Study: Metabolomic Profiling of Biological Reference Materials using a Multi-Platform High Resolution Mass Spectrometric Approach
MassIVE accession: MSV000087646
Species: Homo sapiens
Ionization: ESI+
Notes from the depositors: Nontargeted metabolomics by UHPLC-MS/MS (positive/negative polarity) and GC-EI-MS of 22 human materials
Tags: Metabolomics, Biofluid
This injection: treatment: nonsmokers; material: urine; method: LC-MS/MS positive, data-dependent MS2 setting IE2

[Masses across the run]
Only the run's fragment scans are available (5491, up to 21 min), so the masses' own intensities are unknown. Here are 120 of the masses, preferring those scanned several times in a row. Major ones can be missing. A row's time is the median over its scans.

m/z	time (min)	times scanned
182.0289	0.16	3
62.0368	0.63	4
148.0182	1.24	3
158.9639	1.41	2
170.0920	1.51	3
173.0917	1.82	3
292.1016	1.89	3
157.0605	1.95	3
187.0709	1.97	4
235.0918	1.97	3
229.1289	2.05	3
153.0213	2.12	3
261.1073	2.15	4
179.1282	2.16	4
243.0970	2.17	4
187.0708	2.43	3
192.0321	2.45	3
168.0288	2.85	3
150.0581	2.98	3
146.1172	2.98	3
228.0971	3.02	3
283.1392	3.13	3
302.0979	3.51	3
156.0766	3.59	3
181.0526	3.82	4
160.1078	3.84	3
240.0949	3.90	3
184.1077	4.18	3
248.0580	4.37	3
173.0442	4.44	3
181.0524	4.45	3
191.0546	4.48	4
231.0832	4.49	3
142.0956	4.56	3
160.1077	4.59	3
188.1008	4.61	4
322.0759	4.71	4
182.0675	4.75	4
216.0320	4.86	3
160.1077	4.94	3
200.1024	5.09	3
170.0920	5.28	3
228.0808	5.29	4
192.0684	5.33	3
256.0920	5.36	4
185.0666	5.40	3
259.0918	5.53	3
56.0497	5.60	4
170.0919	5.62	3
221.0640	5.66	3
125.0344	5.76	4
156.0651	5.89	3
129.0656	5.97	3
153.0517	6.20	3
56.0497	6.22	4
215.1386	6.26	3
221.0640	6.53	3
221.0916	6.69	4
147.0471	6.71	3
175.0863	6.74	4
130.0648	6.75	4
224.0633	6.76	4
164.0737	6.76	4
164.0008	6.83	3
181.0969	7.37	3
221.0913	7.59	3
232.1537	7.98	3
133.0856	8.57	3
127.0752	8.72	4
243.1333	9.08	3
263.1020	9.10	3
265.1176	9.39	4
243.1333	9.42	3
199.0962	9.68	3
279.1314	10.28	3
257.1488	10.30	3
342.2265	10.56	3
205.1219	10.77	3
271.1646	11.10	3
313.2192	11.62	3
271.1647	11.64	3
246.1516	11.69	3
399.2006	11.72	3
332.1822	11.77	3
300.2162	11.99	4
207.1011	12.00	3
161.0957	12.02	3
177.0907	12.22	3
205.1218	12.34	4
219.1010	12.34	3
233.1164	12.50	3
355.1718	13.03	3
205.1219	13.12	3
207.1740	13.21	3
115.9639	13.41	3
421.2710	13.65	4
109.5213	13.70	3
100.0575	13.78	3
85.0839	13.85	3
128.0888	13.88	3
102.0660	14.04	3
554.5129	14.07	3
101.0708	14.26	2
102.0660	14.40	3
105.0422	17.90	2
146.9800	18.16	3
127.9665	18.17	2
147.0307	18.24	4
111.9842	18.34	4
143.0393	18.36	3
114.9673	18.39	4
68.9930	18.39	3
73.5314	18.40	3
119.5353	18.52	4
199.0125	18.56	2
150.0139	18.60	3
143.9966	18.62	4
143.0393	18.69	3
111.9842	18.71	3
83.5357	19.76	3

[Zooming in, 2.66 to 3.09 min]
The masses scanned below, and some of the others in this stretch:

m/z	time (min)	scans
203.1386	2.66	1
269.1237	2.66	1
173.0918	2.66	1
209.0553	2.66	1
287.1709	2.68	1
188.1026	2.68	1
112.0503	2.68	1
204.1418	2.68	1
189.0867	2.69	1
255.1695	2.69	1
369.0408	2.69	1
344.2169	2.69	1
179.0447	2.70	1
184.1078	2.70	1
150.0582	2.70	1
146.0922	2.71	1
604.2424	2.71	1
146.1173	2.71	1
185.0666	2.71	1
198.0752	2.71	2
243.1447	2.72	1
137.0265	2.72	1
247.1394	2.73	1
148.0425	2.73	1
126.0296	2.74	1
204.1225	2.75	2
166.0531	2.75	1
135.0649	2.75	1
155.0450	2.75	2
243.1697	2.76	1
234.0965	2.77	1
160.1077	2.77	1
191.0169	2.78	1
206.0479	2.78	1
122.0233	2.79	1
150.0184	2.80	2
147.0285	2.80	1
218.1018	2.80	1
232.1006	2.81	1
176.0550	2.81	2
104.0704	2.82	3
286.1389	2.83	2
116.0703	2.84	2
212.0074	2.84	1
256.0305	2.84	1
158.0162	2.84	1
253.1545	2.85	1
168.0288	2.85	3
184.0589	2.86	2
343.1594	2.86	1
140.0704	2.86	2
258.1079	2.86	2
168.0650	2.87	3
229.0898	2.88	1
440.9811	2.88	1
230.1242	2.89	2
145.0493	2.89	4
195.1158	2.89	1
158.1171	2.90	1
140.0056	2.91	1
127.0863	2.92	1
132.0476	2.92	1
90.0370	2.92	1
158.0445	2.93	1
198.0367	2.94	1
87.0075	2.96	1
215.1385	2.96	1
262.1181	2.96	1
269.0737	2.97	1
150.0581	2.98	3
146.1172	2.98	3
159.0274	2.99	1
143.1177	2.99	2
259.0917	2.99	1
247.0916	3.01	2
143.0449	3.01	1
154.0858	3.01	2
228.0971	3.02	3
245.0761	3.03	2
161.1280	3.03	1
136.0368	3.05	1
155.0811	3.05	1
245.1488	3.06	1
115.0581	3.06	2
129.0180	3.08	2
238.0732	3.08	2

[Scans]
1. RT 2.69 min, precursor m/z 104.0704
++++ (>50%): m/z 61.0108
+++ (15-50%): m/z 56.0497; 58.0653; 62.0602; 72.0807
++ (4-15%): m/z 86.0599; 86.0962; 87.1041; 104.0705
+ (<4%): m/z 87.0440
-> Ion C4H10NO2+, likely [M+H]+ of C4H9NO2; structure open.

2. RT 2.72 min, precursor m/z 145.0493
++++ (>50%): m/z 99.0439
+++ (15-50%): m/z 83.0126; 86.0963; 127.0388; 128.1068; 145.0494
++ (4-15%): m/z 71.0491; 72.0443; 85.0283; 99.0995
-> Neutral losses: H2O to 127.0388, CH2O2 to 99.0439, C2H4O2 to 85.0283, C2H2O3 to 71.0491. Fragments with one fitting formula: 127.0388 C6H7O3+, 99.0439 C5H7O2+, 85.0283 C4H5O2+, 83.0126 C4H3O2+, 72.0443 C3H6NO+, 71.0491 C4H7O+. No formula scored well. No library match.

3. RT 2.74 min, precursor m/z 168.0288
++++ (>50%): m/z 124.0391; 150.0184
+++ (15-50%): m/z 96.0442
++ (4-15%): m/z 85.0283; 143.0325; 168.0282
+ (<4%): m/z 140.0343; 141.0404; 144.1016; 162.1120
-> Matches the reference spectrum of quinolinic acid. Formula C7H5NO4, ion [M+H]+, structure O=C(O)c1cccnc1C(=O)O.
Peaks:
168.0282: C7H6NO4+ precursor
150.0184: C7H4NO3+ (H2O lost)
140.0343: C6H6NO3+ (CO lost)
124.0391: C6H6NO2+ (CO2 lost)
96.0442: C5H6NO+ (C2O3 lost)

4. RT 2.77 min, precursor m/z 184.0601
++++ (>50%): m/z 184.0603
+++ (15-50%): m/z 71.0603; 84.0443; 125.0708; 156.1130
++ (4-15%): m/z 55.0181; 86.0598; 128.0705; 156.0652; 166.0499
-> The ion is C8H10NO4+. Confidence 0.99.
Peaks:
184.0603: C8H10NO4+ precursor
166.0499: C8H8NO3+ (H2O lost)
156.0652: C7H10NO3+ (CO lost)
128.0705: C6H10NO2+ (C2O2 lost)
86.0598: C4H8NO+ (C4H2O3 lost)
84.0443: C4H6NO+
55.0181: C3H3O+

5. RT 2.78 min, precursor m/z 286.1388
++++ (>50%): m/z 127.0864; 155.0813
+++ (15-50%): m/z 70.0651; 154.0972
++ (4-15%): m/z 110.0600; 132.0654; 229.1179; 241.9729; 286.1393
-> [M+H]+ of C12H19N3O5; probably Glycyl-prolyl-hydroxyproline, NCC(=O)N1CCCC1C(=O)N1CC(O)CC1C(=O)O or a near isomer. Confidence 0.76.
Peaks:
286.1393: C12H20N3O5+ precursor
229.1179: C10H17N2O4+ (C2H3NO lost)
155.0813: C7H11N2O2+
154.0972: C7H12N3O+
132.0654: C5H10NO3+
127.0864: C6H11N2O+
110.0600: C6H8NO+
70.0651: C4H8N+

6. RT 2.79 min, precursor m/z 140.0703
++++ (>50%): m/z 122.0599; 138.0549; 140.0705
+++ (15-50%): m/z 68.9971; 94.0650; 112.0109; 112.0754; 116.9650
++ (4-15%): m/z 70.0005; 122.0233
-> Ion C7H10NO2+, likely [M+H]+ of C7H9NO2; structure open. A better scan would help confirm this. Confidence 0.70.
Peaks:
140.0705: C7H10NO2+ precursor
122.0599: C7H8NO+ (H2O lost)
112.0754: C6H10NO+ (CO lost)
94.0650: C6H8N+ (CH2O2 lost)
68.9971: C3HO2+ (C4H9N lost)

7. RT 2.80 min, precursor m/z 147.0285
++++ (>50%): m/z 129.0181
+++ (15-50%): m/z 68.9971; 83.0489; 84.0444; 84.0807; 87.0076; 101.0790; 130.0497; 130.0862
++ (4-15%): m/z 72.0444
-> Neutral losses: H2O to 129.0181, C2H4O2 to 87.0076. Fragments with one fitting formula: 129.0181 C5H5O4+, 87.0076 C3H3O3+, 84.0444 C4H6NO+. No formula scored well. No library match.

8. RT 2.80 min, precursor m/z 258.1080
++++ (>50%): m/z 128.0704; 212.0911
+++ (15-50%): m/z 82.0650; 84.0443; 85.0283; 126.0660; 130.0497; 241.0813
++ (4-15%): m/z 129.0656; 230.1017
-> Ion C10H16N3O5+, likely [M+H]+ of C10H15N3O5; structure open. Confidence 0.91.
Peaks:
241.0813: C10H13N2O5+ (NH3 lost)
130.0497: C5H8NO3+
129.0656: C5H9N2O2+
128.0704: C6H10NO2+
126.0660: C5H8N3O+
85.0283: C4H5O2+
84.0443: C4H6NO+
82.0650: C5H8N+

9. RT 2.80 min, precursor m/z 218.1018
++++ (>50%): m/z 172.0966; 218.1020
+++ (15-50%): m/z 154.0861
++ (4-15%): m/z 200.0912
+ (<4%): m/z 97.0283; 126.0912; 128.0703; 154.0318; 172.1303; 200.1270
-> Ion C9H16NO5+, likely [M+H]+ of C9H15NO5; structure open. Confidence 0.94. Class: Carboxylic acids and derivatives.
Candidates for C9H15NO5 [M+H]+, with the chance of each:
6-amino-3,3-dimethyl-2-oxoheptanedioic acid, CC(C)(CCC(N)C(=O)O)C(=O)C(=O)O: 0.12
NC(CCCCCC(=O)C(=O)O)C(=O)O (in silico): 0.08
2-amino-8-hydroxy-6,7-dioxononanoic acid, CC(O)C(=O)C(=O)CCCC(N)C(=O)O: 0.05
other: 0.75
Peaks:
218.1020: C9H16NO5+ precursor
200.0912: C9H14NO4+ (H2O lost)
172.0966: C8H14NO3+ (CH2O2 lost)
154.0861: C8H12NO2+ (CH2O2 + H2O lost)
128.0703: C6H10NO2+ (C3H6O3 lost)
126.0912: C7H12NO+ (C2H4O4 lost)
97.0283: C5H5O2+

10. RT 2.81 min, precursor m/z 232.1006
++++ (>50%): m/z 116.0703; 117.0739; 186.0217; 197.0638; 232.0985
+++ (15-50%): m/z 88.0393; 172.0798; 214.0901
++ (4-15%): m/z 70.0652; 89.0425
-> The ion is C9H15N2O5+. What was isolated is the M+1 isotope of that ion.

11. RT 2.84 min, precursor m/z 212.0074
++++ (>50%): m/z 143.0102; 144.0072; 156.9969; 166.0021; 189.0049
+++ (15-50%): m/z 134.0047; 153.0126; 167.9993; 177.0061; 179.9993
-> Neutral losses: CH2O2 to 166.0021. No formula scored well. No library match.

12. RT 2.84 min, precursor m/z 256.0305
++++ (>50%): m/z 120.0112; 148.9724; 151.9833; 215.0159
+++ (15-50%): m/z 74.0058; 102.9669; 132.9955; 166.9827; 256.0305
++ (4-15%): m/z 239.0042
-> Ion C7H14NO5S2+, likely [M+H]+ of C7H13NO5S2; structure open. Confidence 0.99. Class: Carboxylic acids and derivatives.
Candidates for C7H13NO5S2 [M+H]+, with the chance of each:
NC(CSSCC(O)CC(=O)O)C(=O)O (in silico): 0.09
NC(CSCSCC(O)C(=O)O)C(=O)O: 0.07
CC(O)(CSSCC(N)C(=O)O)C(=O)O (in silico): 0.03
other: 0.81
Peaks:
256.0305: C7H14NO5S2+ precursor
239.0042: C7H11O5S2+ (NH3 lost)
166.9827: C4H7O3S2+ (C3H7NO2 lost)
151.9833: C3H6NO2S2+
148.9724: C4H5O2S2+
132.9955: C4H5O3S+
120.0112: C3H6NO2S+
102.9669: C3H3S2+
74.0058: C2H4NS+

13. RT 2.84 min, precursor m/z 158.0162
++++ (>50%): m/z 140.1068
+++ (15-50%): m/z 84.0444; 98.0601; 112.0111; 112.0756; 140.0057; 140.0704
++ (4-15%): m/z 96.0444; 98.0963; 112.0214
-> Tentative composition C6H5O5+. What was isolated is the M+1 isotope of that ion.

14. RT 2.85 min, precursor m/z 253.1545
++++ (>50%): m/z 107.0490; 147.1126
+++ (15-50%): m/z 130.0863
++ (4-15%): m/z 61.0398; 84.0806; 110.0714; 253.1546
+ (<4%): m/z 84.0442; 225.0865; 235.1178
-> Ion C13H21N2O3+, likely [M+H]+ of C13H20N2O3; structure open. Confidence 0.99. Class: Carboxylic acids and derivatives.
Candidates for C13H20N2O3 [M+H]+, with the chance of each:
2-amino-6-[(2-hydroxyphenyl)methylamino]hexanoic acid, NC(CCCCNCc1ccccc1O)C(=O)O: 0.36
6-amino-2-[(2-hydroxyphenyl)methylamino]hexanoic acid, NCCCCC(NCc1ccccc1O)C(=O)O: 0.08
NC(CCCCNCc1ccc(O)cc1)C(=O)O (in silico): 0.05
other: 0.51
Peaks:
253.1546: C13H21N2O3+ precursor
147.1126: C6H15N2O2+
130.0863: C6H12NO2+
107.0490: C7H7O+
84.0806: C5H10N+

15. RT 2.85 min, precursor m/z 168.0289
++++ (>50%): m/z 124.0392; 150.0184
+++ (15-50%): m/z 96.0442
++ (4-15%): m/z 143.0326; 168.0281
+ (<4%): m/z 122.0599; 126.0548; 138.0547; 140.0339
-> [M+H]+ of C7H5NO4; best candidate, uncertain: quinolinic acid, O=C(O)c1cccnc1C(=O)O. Confidence 0.65. Class: Pyridines and derivatives.
Candidates for C7H5NO4 [M+H]+, with the chance of each:
quinolinic acid, O=C(O)c1cccnc1C(=O)O: 0.65
other: 0.35
Peaks:
168.0281: C7H6NO4+ precursor
150.0184: C7H4NO3+ (H2O lost)
124.0392: C6H6NO2+ (CO2 lost)
96.0442: C5H6NO+ (C2O3 lost)

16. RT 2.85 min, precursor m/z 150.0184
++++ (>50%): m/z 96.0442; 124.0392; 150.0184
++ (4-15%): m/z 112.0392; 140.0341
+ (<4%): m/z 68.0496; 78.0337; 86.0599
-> Appears at about the same time as scan 3, and together they fit one molecule, C7H5NO4, as [M+H]+ there and [M+H-H2O]+ here. That would make the ion C7H4NO3+.

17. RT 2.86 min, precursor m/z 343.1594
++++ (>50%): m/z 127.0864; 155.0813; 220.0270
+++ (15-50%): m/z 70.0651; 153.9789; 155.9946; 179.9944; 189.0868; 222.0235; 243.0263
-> Ion C14H23N4O6+, likely [M+H]+ of C14H22N4O6; structure open. Confidence 0.78.
Candidates for C14H22N4O6 [M+H]+, with the chance of each:
NCC(=O)N1CCCC1C(=O)N1CC(O)CC1C(=O)NCC(=O)O (in silico): 0.07
NCC(=O)N1CCCC1C(=O)NCC(=O)N1CC(O)CC1C(=O)O: 0.06
other: 0.87
Peaks:
189.0868: C7H13N2O4+
155.0813: C7H11N2O2+
127.0864: C6H11N2O+
70.0651: C4H8N+

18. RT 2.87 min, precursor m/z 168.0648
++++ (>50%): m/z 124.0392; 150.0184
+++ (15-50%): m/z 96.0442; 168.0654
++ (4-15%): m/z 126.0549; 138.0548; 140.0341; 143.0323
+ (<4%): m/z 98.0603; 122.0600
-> The ion is C8H10NO3+. Confidence 0.99.
Peaks:
168.0654: C8H10NO3+ precursor
140.0341: C6H6NO3+ (C2H4 lost)
138.0548: C7H8NO2+ (CH2O lost)
126.0549: C6H8NO2+ (C2H2O lost)
124.0392: C6H6NO2+ (C2H4O lost)
96.0442: C5H6NO+ (C3H4O2 lost)

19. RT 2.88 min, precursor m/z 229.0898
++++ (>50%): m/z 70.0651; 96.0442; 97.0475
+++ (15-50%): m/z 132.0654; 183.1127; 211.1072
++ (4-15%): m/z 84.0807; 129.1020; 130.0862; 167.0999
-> The ion is C10H14NO5+. What was isolated is the M+1 isotope of that ion. Confidence 0.94.

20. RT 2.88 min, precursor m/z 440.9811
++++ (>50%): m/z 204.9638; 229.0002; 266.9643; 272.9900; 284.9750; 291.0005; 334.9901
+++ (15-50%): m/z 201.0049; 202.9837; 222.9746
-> Likely inorganic or metal-containing ion. Confidence 0.80.

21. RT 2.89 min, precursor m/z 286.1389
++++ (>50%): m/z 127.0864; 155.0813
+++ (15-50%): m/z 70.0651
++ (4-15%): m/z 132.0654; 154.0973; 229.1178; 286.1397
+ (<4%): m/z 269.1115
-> [M+H]+ of C12H19N3O5; probably Glycyl-prolyl-hydroxyproline, NCC(=O)N1CCCC1C(=O)N1CC(O)CC1C(=O)O or a near isomer. Confidence 0.78. Class: Carboxylic acids and derivatives.
Peaks:
286.1397: C12H20N3O5+ precursor
229.1178: C10H17N2O4+ (C2H3NO lost)
155.0813: C7H11N2O2+
154.0973: C7H12N3O+
132.0654: C5H10NO3+
127.0864: C6H11N2O+
70.0651: C4H8N+

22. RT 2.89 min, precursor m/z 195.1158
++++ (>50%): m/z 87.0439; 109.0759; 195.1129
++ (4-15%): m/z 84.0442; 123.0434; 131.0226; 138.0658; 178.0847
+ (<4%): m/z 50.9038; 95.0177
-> Candidate ion formulas, none certain: C7H19N2O2S+, score 0.61. The first would be C7H18N2O2S as [M+H]+. Under C7H19N2O2S+: fragments: 109.0759 C6H9N2+, 87.0439 C4H7O2+, 84.0442 C4H6NO+. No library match.

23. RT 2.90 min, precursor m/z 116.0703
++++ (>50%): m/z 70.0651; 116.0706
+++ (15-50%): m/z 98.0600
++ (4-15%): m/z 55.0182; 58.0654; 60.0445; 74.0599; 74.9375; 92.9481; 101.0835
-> Ion C5H10NO2+, likely [M+H]+ of C5H9NO2; structure open. Confidence 0.84.
Peaks:
116.0706: C5H10NO2+ precursor
98.0600: C5H8NO+ (H2O lost)
74.0599: C3H8NO+ (C2H2O lost)
70.0651: C4H8N+ (CH2O2 lost)
60.0445: C2H6NO+ (C3H4O lost)
58.0654: C3H8N+ (C2H2O2 lost)
55.0182: C3H3O+ (C2H7NO lost)

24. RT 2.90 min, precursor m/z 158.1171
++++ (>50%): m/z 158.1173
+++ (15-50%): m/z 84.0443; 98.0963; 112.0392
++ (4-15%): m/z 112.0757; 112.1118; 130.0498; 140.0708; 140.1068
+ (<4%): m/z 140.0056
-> The ion is C8H16NO2+. Confidence 0.96.
Peaks:
158.1173: C8H16NO2+ precursor
140.1068: C8H14NO+ (H2O lost)
112.1118: C7H14N+ (CH2O2 lost)
112.0757: C6H10NO+ (C2H6O lost)
98.0963: C6H12N+ (C2H4O2 lost)
84.0443: C4H6NO+ (C4H10O lost)

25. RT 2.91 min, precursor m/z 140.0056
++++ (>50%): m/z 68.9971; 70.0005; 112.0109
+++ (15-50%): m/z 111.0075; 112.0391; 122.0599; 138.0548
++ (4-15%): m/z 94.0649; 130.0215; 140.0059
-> The ion is C6H3O4+. What was isolated is the M+1 isotope of that ion.

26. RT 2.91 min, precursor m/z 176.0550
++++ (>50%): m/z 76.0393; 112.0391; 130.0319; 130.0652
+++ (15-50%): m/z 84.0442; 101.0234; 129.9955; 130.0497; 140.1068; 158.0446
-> Ion C6H10NO5+, likely [M+H]+ of C6H9NO5; structure open. Confidence 0.94. Class: Carboxylic acids and derivatives.
Candidates for C6H9NO5 [M+H]+, with the chance of each:
succinylglycine, O=C(O)CCC(=O)NCC(=O)O: 0.13
other: 0.87
Peaks:
158.0446: C6H8NO4+ (H2O lost)
130.0497: C5H8NO3+ (CH2O2 lost)
112.0391: C5H6NO2+ (CH2O2 + H2O lost)
101.0234: C4H5O3+ (C2H5NO2 lost)
84.0442: C4H6NO+ (C2H4O4 lost)
76.0393: C2H6NO2+

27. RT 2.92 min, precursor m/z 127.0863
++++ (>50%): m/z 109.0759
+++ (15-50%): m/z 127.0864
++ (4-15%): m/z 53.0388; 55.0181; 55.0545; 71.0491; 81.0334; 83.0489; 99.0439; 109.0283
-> The ion is C6H11N2O+. May be an in-source fragment. Confidence 1.00.
Peaks:
127.0864: C6H11N2O+ precursor
109.0759: C6H9N2+ (H2O lost)
83.0489: C5H7O+ (CH4N2 lost)
81.0334: C5H5O+ (CH6N2 lost)
71.0491: C4H7O+ (C2H4N2 lost)
55.0545: C4H7+ (C2H4N2O lost)
55.0181: C3H3O+ (C3H8N2 lost)
53.0388: C4H5+ (C2H6N2O lost)

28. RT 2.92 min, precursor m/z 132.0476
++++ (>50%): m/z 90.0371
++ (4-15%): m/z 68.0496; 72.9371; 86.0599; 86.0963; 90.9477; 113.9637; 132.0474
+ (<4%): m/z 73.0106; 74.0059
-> The ion is C5H10NOS+. Confidence 1.00.
Candidates for C5H9NOS [M+H]+, with the chance of each:
N-(2-methylsulfanylethenyl)acetamide, CSC=CNC(C)=O: 0.35
other: 0.65
Peaks:
132.0474: C5H10NOS+ precursor
90.0371: C3H8NS+ (C2H2O lost)
86.0599: C4H8NO+ (CH2S lost)
68.0496: C4H6N+ (CH4OS lost)

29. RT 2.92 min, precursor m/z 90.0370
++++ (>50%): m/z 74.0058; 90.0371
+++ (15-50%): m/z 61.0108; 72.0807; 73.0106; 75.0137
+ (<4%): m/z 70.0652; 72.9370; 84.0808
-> The ion is C3H8NS+. Confidence 1.00.
Peaks:
90.0371: C3H8NS+ precursor
74.0058: C2H4NS+ (CH4 lost)
73.0106: C3H5S+ (NH3 lost)
61.0108: C2H5S+ (CH3N lost)

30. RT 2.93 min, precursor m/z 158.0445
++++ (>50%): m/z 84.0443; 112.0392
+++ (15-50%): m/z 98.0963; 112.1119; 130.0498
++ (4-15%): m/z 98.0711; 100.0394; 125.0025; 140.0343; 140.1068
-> The ion is C6H8NO4+. Confidence 1.00.
Candidates for C6H9NO5 [M+H-H2O]+, with the chance of each:
succinylglycine, O=C(O)CCC(=O)NCC(=O)O: 0.40
other: 0.60
Peaks:
140.0343: C6H6NO3+ (H2O lost)
130.0498: C5H8NO3+ (CO lost)
112.0392: C5H6NO2+ (CH2O2 lost)
100.0394: C4H6NO2+ (C2H2O2 lost)
84.0443: C4H6NO+ (C2H2O3 lost)

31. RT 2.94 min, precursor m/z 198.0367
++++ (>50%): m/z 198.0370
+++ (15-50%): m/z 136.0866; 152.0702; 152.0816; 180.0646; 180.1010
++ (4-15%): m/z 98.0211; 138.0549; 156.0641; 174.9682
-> The ion is C6H9NNaO5+. Another ion of the same compound would help confirm this.

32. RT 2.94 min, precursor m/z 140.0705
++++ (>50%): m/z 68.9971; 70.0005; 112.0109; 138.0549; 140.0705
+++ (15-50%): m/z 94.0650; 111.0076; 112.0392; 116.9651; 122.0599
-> Tentative composition C7H10NO2+.

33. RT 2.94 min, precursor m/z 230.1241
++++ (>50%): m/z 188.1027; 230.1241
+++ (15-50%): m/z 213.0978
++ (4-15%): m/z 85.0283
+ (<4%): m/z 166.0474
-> The ion is C8H16N5O3+. Confidence 0.95.
Peaks:
230.1241: C8H16N5O3+ precursor
213.0978: C8H13N4O3+ (NH3 lost)
188.1027: C7H14N3O3+ (CH2N2 lost)
85.0283: C4H5O2+

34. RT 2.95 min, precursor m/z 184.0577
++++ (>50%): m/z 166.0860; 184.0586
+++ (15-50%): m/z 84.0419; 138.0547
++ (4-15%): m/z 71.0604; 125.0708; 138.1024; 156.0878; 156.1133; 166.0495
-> Tentative composition C6H11NNaO4+. Another ion of the same compound would help confirm this.

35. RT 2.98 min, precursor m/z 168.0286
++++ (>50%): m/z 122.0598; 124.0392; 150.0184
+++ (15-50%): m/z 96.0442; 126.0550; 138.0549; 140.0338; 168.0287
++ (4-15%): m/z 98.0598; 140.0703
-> [M+H]+ of C7H5NO4; best candidate, uncertain: quinolinic acid, O=C(O)c1cccnc1C(=O)O. Another ion of the same compound would help confirm this. Confidence 0.54.
Peaks:
168.0287: C7H6NO4+ precursor
150.0184: C7H4NO3+ (H2O lost)
140.0338: C6H6NO3+ (CO lost)
124.0392: C6H6NO2+ (CO2 lost)
96.0442: C5H6NO+ (C2O3 lost)

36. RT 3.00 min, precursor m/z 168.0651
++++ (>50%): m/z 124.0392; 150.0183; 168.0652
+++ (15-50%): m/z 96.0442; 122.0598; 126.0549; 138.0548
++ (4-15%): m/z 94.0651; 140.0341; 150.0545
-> The ion is C8H10NO3+. Confidence 0.99.
Peaks:
168.0652: C8H10NO3+ precursor
150.0545: C8H8NO2+ (H2O lost)
140.0341: C6H6NO3+ (C2H4 lost)
138.0548: C7H8NO2+ (CH2O lost)
126.0549: C6H8NO2+ (C2H2O lost)
124.0392: C6H6NO2+ (C2H4O lost)
122.0598: C7H8NO+ (CH2O2 lost)
96.0442: C5H6NO+ (C3H4O2 lost)
94.0651: C6H8N+ (C2H2O3 lost)

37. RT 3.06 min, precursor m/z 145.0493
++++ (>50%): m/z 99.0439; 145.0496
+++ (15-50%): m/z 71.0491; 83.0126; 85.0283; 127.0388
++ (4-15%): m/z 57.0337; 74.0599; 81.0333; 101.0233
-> The ion is C6H9O4+. Confidence 1.00.
Peaks:
145.0496: C6H9O4+ precursor
127.0388: C6H7O3+ (H2O lost)
101.0233: C4H5O3+ (C2H4O lost)
99.0439: C5H7O2+ (CH2O2 lost)
85.0283: C4H5O2+ (C2H4O2 lost)
83.0126: C4H3O2+ (C2H6O2 lost)
81.0333: C5H5O+ (CH2O2 + H2O lost)
71.0491: C4H7O+ (C2H2O3 lost)
57.0337: C3H5O+ (C3H4O3 lost)

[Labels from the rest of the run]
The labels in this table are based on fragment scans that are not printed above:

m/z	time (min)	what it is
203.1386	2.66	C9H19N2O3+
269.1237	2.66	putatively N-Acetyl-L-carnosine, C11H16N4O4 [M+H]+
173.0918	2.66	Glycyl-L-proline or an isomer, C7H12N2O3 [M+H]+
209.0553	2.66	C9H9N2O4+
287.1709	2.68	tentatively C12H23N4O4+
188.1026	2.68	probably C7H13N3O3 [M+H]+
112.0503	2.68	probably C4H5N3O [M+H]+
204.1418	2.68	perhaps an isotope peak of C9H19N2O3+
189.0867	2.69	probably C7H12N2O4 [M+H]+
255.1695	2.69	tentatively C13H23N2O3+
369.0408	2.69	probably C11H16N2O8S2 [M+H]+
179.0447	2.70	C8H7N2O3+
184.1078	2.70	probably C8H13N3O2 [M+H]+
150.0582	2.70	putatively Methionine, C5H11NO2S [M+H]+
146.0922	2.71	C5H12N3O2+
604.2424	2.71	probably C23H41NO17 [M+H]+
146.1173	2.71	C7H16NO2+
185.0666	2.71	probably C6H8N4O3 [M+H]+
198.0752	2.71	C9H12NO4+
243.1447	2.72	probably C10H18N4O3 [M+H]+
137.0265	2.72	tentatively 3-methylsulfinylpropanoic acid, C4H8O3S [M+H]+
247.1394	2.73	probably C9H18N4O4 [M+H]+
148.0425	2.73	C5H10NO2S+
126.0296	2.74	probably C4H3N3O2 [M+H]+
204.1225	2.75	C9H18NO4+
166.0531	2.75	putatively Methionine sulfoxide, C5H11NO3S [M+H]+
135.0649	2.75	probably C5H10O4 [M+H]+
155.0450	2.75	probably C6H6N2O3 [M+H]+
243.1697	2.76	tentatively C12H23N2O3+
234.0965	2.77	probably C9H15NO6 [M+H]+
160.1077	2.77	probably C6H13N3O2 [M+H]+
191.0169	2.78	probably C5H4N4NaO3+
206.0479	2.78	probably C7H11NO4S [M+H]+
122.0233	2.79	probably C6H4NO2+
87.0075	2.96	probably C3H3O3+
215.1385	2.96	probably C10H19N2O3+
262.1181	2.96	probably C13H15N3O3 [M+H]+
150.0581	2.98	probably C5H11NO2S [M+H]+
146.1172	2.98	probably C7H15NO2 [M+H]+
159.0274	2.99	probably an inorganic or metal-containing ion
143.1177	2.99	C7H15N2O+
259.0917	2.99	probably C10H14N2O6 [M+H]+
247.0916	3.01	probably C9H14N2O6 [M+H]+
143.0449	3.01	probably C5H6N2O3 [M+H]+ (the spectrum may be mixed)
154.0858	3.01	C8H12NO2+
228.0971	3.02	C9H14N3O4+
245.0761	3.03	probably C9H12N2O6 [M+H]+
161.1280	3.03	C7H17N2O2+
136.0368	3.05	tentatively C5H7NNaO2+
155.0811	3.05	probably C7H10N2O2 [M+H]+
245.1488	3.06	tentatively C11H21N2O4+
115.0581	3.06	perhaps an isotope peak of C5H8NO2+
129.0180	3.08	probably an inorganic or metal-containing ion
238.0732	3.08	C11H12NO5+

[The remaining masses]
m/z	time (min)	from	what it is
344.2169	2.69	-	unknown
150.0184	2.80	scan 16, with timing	probably [M+H-H2O]+ of the molecule that gives 168.0288 (putatively quinolinic acid)
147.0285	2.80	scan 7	unknown
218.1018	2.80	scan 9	probably C9H15NO5 [M+H]+
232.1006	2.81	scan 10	perhaps an isotope peak of C9H15N2O5+
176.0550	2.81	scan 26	probably C6H9NO5 [M+H]+
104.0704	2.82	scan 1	probably C4H9NO2 [M+H]+
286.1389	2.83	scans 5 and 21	likely Glycyl-prolyl-hydroxyproline or an isomer, C12H19N3O5 [M+H]+
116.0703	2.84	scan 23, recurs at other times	probably C5H9NO2 [M+H]+ (perhaps background, or a peak's tail)
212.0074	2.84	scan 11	unknown
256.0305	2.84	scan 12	probably C7H13NO5S2 [M+H]+
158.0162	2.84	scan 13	perhaps an isotope peak of C6H5O5+
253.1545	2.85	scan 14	probably C13H20N2O3 [M+H]+
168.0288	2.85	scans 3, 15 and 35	putatively quinolinic acid, C7H5NO4 [M+H]+
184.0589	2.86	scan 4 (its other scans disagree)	C8H10NO4+
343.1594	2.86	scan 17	probably C14H22N4O6 [M+H]+
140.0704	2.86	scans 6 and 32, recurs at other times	probably C7H9NO2 [M+H]+ (perhaps background, or a peak's tail)
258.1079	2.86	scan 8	probably C10H15N3O5 [M+H]+
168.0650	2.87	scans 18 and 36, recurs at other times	C8H10NO3+ (perhaps background, or a peak's tail)
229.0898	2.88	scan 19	perhaps an isotope peak of C10H14NO5+
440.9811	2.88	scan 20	probably an inorganic or metal-containing ion
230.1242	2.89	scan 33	C8H16N5O3+
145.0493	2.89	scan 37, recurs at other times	C6H9O4+ (perhaps background, or a peak's tail)
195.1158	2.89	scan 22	unknown
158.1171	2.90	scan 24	C8H16NO2+
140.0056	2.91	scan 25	perhaps an isotope peak of C6H3O4+
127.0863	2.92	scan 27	C6H11N2O+
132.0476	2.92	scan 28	C5H10NOS+
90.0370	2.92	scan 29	C3H8NS+
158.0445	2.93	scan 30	C6H8NO4+
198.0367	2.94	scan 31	probably C6H9NNaO5+
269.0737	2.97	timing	probably [M+Na]+ of the molecule that gives 247.0916 (C9H14N2O6)

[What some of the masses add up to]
- At 2.85 min, 2 masses probably come from one molecule, putatively quinolinic acid (C7H5NO4): 168.0288 [M+H]+ and 150.0184 [M+H-H2O]+.
- At 3.01 min, 2 masses probably come from one molecule, C9H14N2O6: 247.0916 [M+H]+ and 269.0737 [M+Na]+.